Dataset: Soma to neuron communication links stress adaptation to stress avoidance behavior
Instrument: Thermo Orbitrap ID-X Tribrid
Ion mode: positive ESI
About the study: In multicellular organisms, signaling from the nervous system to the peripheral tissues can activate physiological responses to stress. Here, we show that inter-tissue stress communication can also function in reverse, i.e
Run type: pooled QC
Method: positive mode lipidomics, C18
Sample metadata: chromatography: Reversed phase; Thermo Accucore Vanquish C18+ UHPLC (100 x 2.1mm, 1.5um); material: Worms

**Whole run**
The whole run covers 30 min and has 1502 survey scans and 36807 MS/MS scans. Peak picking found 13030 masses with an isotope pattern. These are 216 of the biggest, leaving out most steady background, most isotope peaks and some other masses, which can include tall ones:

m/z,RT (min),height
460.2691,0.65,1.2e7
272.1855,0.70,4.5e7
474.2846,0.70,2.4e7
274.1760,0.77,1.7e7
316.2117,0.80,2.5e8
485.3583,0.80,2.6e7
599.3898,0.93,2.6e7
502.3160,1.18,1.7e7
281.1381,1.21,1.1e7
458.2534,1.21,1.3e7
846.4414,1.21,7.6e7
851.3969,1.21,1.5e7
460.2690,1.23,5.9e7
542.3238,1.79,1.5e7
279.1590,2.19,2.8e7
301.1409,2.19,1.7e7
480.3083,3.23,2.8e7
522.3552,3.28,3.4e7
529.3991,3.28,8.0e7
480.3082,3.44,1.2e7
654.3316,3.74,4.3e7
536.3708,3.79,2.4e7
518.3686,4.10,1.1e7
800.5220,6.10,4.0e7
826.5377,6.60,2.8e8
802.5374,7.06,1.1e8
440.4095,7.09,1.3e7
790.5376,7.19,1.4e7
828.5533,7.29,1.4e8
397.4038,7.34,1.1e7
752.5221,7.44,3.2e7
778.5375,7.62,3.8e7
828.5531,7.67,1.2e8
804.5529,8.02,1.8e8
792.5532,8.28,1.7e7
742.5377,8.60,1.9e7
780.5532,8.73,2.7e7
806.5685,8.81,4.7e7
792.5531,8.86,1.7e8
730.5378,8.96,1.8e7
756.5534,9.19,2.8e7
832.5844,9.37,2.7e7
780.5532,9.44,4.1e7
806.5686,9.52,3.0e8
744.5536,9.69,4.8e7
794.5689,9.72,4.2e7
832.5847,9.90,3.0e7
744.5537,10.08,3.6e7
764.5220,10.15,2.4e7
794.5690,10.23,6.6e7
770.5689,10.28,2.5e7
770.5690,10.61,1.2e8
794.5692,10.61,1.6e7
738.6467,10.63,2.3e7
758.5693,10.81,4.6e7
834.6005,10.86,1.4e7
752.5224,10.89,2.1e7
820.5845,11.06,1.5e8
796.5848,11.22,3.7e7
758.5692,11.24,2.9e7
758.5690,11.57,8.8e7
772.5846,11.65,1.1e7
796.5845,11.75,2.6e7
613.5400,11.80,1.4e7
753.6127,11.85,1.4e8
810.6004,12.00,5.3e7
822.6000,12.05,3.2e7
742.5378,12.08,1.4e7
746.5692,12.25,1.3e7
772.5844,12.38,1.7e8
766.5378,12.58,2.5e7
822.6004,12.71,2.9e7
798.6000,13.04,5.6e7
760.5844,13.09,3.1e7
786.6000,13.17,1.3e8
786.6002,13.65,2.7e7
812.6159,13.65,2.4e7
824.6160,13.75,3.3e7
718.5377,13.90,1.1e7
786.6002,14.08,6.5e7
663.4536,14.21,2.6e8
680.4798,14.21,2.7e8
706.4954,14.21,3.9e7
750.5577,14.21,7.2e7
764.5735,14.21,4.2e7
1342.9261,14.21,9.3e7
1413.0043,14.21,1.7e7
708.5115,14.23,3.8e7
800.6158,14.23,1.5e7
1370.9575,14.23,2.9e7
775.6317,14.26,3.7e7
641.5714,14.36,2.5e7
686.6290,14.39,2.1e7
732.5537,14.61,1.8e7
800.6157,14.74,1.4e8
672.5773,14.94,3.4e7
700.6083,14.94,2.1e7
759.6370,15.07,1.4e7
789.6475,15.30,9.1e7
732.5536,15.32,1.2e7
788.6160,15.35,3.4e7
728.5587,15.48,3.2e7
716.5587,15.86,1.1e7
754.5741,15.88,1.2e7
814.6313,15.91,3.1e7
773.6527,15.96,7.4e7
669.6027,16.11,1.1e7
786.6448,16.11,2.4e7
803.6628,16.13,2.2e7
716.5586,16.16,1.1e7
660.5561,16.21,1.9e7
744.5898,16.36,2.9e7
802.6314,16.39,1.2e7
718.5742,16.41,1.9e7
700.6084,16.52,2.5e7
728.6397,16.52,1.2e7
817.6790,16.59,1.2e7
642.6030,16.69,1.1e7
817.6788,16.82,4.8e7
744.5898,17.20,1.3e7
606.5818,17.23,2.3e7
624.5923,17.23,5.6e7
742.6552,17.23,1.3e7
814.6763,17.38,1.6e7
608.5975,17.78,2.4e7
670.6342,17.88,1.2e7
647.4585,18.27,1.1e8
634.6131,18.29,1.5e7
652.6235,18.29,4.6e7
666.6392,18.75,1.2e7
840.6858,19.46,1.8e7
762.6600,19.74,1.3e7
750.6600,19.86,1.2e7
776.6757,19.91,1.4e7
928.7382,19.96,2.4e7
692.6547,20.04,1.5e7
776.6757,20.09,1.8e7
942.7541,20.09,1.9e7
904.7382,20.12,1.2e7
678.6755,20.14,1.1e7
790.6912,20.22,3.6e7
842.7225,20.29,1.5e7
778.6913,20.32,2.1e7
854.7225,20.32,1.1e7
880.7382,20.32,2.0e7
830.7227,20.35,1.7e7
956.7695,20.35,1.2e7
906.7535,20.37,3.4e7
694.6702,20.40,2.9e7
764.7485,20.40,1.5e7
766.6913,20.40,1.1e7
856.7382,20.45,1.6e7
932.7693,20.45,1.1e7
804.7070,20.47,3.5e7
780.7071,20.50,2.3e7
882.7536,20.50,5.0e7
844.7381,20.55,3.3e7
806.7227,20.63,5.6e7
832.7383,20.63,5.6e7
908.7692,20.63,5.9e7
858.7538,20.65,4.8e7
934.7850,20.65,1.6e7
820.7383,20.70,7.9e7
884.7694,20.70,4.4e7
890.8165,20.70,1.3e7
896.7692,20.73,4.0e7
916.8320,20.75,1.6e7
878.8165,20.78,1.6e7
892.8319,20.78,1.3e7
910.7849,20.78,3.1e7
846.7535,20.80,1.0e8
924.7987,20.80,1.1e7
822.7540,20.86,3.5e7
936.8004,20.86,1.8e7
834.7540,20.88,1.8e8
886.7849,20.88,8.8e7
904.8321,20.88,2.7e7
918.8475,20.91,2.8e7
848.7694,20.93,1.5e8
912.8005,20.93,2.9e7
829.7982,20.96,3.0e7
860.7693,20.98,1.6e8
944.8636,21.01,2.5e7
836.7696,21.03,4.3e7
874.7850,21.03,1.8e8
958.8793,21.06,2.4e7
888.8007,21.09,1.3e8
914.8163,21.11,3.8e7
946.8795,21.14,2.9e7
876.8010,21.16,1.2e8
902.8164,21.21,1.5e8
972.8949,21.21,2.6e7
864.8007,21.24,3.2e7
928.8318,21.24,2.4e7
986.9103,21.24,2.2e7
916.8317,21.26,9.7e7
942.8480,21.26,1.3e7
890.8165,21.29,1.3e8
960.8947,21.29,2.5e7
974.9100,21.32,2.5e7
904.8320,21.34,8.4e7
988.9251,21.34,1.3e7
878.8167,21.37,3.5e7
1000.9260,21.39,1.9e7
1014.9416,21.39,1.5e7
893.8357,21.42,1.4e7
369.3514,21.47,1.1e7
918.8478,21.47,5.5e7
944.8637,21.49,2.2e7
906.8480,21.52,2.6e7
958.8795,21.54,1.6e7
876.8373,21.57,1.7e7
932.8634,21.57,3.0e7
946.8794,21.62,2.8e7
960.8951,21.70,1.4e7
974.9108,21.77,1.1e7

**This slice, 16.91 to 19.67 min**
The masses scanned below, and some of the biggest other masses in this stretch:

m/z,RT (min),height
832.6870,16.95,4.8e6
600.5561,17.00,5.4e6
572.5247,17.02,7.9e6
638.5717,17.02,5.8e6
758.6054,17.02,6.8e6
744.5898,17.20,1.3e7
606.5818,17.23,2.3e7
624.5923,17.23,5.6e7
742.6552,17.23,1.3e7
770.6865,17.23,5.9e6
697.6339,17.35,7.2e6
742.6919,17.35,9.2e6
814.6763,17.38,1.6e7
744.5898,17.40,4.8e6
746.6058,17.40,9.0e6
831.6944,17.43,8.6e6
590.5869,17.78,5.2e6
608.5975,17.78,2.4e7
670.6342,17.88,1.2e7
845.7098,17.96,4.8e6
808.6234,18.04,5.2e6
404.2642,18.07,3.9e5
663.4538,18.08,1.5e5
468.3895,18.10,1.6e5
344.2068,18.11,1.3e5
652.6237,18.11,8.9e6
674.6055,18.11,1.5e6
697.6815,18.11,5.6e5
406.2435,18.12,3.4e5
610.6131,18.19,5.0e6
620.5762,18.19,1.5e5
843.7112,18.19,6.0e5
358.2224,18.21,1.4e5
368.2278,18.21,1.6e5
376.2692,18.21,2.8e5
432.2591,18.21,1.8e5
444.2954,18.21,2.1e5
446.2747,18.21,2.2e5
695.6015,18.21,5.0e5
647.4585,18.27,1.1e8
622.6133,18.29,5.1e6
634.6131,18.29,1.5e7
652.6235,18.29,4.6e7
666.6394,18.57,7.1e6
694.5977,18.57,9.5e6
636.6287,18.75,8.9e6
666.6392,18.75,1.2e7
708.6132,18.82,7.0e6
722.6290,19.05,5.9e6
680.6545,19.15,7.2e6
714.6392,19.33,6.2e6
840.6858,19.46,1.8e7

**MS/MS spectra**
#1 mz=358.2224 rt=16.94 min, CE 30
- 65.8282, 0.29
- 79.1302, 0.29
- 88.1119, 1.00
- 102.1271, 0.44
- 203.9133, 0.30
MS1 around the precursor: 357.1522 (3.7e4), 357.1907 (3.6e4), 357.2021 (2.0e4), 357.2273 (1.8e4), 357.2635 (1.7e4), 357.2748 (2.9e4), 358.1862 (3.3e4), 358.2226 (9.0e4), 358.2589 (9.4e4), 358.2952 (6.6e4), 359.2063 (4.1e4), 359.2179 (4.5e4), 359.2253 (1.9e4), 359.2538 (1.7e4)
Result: Best ion formula, uncertain: C18H32NO6+. Another ion of the same compound would help confirm this. The spectrum may be mixed.
Peak assignments:
88.1119 = C5H14N+
102.1271 = C6H16N+

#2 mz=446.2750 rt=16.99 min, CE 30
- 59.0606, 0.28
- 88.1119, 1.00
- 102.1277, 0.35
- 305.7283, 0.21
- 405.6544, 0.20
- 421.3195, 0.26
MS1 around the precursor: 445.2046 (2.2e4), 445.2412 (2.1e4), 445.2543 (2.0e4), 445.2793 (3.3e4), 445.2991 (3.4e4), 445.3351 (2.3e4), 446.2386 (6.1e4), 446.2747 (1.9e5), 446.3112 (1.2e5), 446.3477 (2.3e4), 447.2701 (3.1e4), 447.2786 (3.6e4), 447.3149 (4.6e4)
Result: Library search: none. No confident formula. Low-mass fragments fit 102.1277 C6H16N+, 88.1119 C5H14N+, 59.0606 C2H7N2+. The spectrum may be mixed.

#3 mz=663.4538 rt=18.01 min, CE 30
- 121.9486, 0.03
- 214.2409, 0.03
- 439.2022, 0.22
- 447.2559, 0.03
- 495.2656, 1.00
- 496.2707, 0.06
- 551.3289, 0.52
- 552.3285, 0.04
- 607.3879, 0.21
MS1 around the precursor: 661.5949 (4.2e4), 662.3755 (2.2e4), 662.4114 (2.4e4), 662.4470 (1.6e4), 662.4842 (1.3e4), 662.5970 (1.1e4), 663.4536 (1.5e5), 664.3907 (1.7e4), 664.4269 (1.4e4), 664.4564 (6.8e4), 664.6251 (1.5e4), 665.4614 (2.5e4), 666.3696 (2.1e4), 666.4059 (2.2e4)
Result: [M+H]+ of C42H63O4P, probably Tris(2,4-di-tert-butylphenyl)phosphate, CC(C)(C)c1ccc(OP(=O)(Oc2ccc(C(C)(C)C)cc2C(C)(C)C)Oc2ccc(C(C)(C)C)cc2C(C)(C)C)c(C(C)(C)C)c1. Likely class: Organic phosphoric acids and derivatives.
Candidates for C42H63O4P [M+H]+, with the chance of each:
Tris(2,4-di-tert-butylphenyl)phosphate, CC(C)(C)c1ccc(OP(=O)(Oc2ccc(C(C)(C)C)cc2C(C)(C)C)Oc2ccc(C(C)(C)C)cc2C(C)(C)C)c(C(C)(C)C)c1 (82%)
other (18%)
Peak assignments:
439.2022 = C26H32O4P+
495.2656 = C30H40O4P+
551.3289 = C34H48O4P+

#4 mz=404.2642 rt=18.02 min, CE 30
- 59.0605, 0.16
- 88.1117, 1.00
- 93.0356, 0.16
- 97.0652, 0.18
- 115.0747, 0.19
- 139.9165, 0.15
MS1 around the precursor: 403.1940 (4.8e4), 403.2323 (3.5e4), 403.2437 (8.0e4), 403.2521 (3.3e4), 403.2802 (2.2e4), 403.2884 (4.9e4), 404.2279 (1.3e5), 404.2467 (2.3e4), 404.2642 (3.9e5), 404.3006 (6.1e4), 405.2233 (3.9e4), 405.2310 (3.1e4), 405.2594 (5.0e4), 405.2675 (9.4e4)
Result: Best ion formula, uncertain: C20H38NO7+. This scan alone may not settle the call.
Peak assignments:
88.1117 = C5H14N+
97.0652 = C6H9O+
115.0747 = C6H11O2+

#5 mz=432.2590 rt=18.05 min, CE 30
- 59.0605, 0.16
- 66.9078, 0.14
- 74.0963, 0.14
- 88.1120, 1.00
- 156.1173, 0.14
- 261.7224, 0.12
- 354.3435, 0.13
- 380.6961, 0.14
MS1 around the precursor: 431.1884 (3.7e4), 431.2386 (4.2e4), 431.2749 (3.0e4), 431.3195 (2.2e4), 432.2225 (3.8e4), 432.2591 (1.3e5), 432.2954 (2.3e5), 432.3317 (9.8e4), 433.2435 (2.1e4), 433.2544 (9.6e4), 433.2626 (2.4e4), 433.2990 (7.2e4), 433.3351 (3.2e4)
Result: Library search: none. No confident formula. Low-mass fragments fit 88.1120 C5H14N+, 74.0963 C4H12N+, 59.0605 C2H7N2+. The spectrum may be mixed.

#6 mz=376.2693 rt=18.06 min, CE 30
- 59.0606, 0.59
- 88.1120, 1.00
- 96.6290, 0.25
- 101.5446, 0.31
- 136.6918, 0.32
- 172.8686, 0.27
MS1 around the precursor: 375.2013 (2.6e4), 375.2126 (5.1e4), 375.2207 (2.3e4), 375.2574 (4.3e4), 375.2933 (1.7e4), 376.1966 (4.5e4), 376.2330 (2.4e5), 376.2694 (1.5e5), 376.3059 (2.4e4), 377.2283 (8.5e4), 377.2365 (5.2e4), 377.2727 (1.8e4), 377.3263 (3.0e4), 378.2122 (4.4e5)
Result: Best ion formula, uncertain: C19H38NO6+. This scan alone may not settle the call. Some main peaks are unassigned, so the spectrum may be mixed. The spectrum may be mixed.

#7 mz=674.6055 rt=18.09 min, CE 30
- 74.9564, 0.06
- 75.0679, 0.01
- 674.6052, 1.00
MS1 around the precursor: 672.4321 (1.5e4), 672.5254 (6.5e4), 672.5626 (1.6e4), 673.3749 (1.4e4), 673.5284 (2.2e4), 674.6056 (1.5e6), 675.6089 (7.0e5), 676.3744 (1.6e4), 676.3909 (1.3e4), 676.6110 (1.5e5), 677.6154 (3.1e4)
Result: Composition C41H81NNaO4+; not identified further. Another ion of the same compound would help confirm this.

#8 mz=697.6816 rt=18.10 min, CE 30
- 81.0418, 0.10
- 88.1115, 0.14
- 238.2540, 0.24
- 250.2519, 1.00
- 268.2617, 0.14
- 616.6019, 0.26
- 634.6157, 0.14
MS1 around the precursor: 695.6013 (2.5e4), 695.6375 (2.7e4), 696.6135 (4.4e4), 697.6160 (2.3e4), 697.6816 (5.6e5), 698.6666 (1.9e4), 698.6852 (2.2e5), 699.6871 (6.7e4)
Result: Ion C43H89N2O4+, likely [M+NH4]+ of C43H85NO4; structure open. Likely class: Sphingolipids.
Peak assignments:
88.1115 = C5H14N+
250.2519 = C17H32N+
616.6019 = C41H78NO2+

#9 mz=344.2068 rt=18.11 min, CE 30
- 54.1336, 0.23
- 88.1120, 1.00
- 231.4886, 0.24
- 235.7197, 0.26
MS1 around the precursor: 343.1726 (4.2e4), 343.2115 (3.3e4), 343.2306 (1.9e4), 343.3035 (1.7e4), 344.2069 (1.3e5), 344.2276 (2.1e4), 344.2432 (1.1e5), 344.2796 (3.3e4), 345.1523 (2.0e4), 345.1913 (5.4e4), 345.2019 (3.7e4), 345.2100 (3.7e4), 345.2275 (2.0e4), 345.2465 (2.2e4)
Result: Best ion formula, uncertain: C17H30NO6+. Another ion of the same compound would help confirm this. The spectrum may be mixed.
Peak assignments:
88.1120 = C5H14N+

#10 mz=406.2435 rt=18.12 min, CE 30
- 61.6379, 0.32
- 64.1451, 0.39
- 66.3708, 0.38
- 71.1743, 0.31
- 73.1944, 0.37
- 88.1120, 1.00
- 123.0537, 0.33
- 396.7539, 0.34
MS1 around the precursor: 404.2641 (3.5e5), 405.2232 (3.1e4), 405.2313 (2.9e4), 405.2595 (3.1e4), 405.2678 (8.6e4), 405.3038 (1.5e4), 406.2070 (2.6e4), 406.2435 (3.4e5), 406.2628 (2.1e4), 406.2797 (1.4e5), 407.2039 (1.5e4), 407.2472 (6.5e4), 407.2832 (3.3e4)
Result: Best ion formula, uncertain: C19H36NO8+. This scan alone may not settle the call. Some main peaks are unassigned, so the spectrum may be mixed.

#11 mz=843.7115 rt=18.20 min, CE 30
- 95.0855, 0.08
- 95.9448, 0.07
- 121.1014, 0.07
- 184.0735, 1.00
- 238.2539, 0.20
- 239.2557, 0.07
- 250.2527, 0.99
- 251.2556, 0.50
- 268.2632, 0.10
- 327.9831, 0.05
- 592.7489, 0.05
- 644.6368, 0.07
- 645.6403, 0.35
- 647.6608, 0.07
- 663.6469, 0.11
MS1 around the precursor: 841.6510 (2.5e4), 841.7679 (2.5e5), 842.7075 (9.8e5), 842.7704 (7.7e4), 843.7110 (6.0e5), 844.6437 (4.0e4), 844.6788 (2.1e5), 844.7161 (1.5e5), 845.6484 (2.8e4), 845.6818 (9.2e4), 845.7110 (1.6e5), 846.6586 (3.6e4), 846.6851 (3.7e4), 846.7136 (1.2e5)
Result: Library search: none. No confident formula. Neutral losses: C6H12O6 to 663.6469. Low-mass fragments fit 121.1014 C9H13+, 95.0855 C7H11+.

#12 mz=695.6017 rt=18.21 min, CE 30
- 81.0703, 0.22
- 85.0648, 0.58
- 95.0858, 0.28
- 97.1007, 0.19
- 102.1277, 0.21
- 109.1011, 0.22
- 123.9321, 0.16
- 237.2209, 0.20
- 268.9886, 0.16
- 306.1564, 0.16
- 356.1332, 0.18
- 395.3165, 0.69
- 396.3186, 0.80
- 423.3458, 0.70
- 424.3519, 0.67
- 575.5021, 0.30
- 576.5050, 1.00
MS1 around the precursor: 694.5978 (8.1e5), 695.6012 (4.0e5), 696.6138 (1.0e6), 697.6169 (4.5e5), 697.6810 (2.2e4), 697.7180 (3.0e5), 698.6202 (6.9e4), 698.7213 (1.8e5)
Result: Composition C42H80NO6+; not identified further. What was isolated is the M+1 isotope of that ion.

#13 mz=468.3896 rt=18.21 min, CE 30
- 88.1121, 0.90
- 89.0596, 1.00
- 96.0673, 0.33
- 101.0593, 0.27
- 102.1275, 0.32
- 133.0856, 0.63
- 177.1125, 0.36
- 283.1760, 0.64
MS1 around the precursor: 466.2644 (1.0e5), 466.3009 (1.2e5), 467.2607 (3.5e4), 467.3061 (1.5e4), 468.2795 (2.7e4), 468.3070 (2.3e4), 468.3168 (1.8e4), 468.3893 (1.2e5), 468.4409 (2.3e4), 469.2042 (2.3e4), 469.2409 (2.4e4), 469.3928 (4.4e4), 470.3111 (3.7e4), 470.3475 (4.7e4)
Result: Best ion formula, uncertain: C24H54NO7+. Likely class: Organooxygen compounds.
Peak assignments:
101.0593 = C5H9O2+

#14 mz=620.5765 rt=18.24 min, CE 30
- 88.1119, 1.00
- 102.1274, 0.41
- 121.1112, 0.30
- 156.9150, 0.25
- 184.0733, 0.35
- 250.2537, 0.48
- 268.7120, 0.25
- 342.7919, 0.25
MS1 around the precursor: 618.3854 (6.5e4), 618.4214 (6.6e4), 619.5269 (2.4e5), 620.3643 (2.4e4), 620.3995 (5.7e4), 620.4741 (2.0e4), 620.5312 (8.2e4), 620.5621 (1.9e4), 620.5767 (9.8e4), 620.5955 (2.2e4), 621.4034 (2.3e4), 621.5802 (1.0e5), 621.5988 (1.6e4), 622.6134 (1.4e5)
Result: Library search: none. No confident formula. Low-mass fragments fit 102.1274 C6H16N+, 88.1119 C5H14N+. The spectrum may be mixed.

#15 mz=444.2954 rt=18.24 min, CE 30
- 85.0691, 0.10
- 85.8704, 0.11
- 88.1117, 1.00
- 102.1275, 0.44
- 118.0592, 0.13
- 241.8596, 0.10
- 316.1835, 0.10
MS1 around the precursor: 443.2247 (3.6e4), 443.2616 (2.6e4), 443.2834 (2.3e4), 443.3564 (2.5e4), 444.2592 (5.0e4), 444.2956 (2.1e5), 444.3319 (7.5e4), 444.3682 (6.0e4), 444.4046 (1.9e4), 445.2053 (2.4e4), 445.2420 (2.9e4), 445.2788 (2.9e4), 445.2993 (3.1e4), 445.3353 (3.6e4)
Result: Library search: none. Formula candidates: C23H42NO7+, score 0.41. Low-mass fragments fit 102.1275 C6H16N+, 88.1117 C5H14N+.

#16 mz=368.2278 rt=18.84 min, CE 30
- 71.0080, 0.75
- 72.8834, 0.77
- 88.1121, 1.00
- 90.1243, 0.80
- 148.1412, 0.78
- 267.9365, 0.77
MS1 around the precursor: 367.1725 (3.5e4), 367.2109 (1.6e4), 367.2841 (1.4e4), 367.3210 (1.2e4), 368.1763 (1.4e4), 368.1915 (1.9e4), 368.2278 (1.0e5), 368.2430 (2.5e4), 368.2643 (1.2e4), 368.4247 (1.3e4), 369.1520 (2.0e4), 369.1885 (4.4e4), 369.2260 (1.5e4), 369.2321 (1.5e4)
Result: Best ion formula, uncertain: C16H34NO8+. Another ion of the same compound would help confirm this. Some main peaks are unassigned, so the spectrum may be mixed.

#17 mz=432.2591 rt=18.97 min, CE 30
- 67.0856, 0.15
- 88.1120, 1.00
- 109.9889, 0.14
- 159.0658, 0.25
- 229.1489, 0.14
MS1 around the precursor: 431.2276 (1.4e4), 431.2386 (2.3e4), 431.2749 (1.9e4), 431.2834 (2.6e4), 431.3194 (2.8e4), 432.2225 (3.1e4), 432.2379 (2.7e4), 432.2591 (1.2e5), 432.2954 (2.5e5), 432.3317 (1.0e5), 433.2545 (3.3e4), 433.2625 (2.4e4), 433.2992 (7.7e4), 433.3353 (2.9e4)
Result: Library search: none. No confident formula. Low-mass fragments fit 159.0658 C8H7N4+, 88.1120 C5H14N+. The spectrum may be mixed.

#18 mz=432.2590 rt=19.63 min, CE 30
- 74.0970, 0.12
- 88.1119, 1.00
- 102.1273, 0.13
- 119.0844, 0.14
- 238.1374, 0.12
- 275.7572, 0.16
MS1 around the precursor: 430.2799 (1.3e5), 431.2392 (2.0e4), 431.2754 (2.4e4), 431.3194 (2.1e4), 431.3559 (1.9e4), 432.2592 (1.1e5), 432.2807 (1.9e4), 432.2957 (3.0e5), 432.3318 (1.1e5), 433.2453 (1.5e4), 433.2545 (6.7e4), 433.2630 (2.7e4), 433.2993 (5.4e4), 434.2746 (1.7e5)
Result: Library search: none. No confident formula. Low-mass fragments fit 102.1273 C6H16N+, 88.1119 C5H14N+. The spectrum may be mixed.

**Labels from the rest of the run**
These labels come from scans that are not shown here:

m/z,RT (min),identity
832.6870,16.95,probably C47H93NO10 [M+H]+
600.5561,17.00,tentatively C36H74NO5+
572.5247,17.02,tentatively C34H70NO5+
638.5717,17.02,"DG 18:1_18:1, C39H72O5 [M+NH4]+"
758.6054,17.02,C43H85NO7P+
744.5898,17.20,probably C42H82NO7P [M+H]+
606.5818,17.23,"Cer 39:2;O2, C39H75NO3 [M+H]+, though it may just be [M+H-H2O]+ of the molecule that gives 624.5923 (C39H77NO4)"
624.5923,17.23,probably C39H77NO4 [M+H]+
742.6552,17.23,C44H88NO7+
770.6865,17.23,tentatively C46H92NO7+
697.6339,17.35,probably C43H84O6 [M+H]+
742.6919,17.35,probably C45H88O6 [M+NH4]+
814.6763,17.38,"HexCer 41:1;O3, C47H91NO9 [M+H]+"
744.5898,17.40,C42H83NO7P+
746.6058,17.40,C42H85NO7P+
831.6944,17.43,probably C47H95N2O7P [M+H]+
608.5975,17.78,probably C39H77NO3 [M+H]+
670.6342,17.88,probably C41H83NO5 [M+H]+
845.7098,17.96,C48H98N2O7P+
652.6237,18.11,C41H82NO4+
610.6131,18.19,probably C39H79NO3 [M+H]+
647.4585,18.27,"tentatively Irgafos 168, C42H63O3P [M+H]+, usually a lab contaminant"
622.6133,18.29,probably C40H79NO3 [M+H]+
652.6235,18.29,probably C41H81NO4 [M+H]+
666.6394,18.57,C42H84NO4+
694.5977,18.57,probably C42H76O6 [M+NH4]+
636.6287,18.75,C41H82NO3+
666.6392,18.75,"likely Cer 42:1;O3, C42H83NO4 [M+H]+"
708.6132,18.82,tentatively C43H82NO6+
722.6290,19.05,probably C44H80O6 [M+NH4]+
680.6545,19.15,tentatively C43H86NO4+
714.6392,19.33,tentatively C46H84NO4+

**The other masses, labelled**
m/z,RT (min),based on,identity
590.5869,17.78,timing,probably [M+H-H2O]+ of the molecule that gives 608.5975 (C39H77NO3)
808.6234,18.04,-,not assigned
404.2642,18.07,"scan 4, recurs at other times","tentatively C20H38NO7+ (perhaps background, or a peak's tail)"
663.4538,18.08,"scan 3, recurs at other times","likely Tris(2,4-di-tert-butylphenyl)phosphate, C42H63O4P [M+H]+, usually a lab contaminant (perhaps background, or a peak's tail)"
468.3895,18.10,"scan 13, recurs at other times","tentatively C24H54NO7+ (perhaps background, or a peak's tail)"
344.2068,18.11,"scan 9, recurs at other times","tentatively C17H30NO6+ (the spectrum may be mixed) (perhaps background, or a peak's tail)"
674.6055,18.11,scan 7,probably C41H81NNaO4+
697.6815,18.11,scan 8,probably C43H85NO4 [M+NH4]+
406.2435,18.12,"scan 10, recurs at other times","tentatively C19H36NO8+ (the spectrum may be mixed) (perhaps background, or a peak's tail)"
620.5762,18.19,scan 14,not assigned
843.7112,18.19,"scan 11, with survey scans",probably an isotope peak of 842.7075
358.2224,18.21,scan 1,tentatively C18H32NO6+ (the spectrum may be mixed)
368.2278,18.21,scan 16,tentatively C16H34NO8+ (the spectrum may be mixed)
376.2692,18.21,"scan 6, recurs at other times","tentatively C19H38NO6+ (the spectrum may be mixed) (perhaps background, or a peak's tail)"
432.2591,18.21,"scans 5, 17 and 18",not assigned
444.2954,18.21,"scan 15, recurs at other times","not assigned (perhaps background, or a peak's tail)"
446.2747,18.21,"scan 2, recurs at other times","not assigned (perhaps background, or a peak's tail)"
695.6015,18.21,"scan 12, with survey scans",probably an isotope peak of 694.5979
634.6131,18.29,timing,probably [M+H-H2O]+ of the molecule that gives 652.6235 (C41H81NO4)
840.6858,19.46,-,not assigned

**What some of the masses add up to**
- At 17.78 min, 2 masses probably come from one molecule, C39H77NO3: 608.5975 [M+H]+ and 590.5869 [M+H-H2O]+.
- At 18.29 min, 2 masses probably come from one molecule, C41H81NO4: 652.6235 [M+H]+ and 634.6131 [M+H-H2O]+.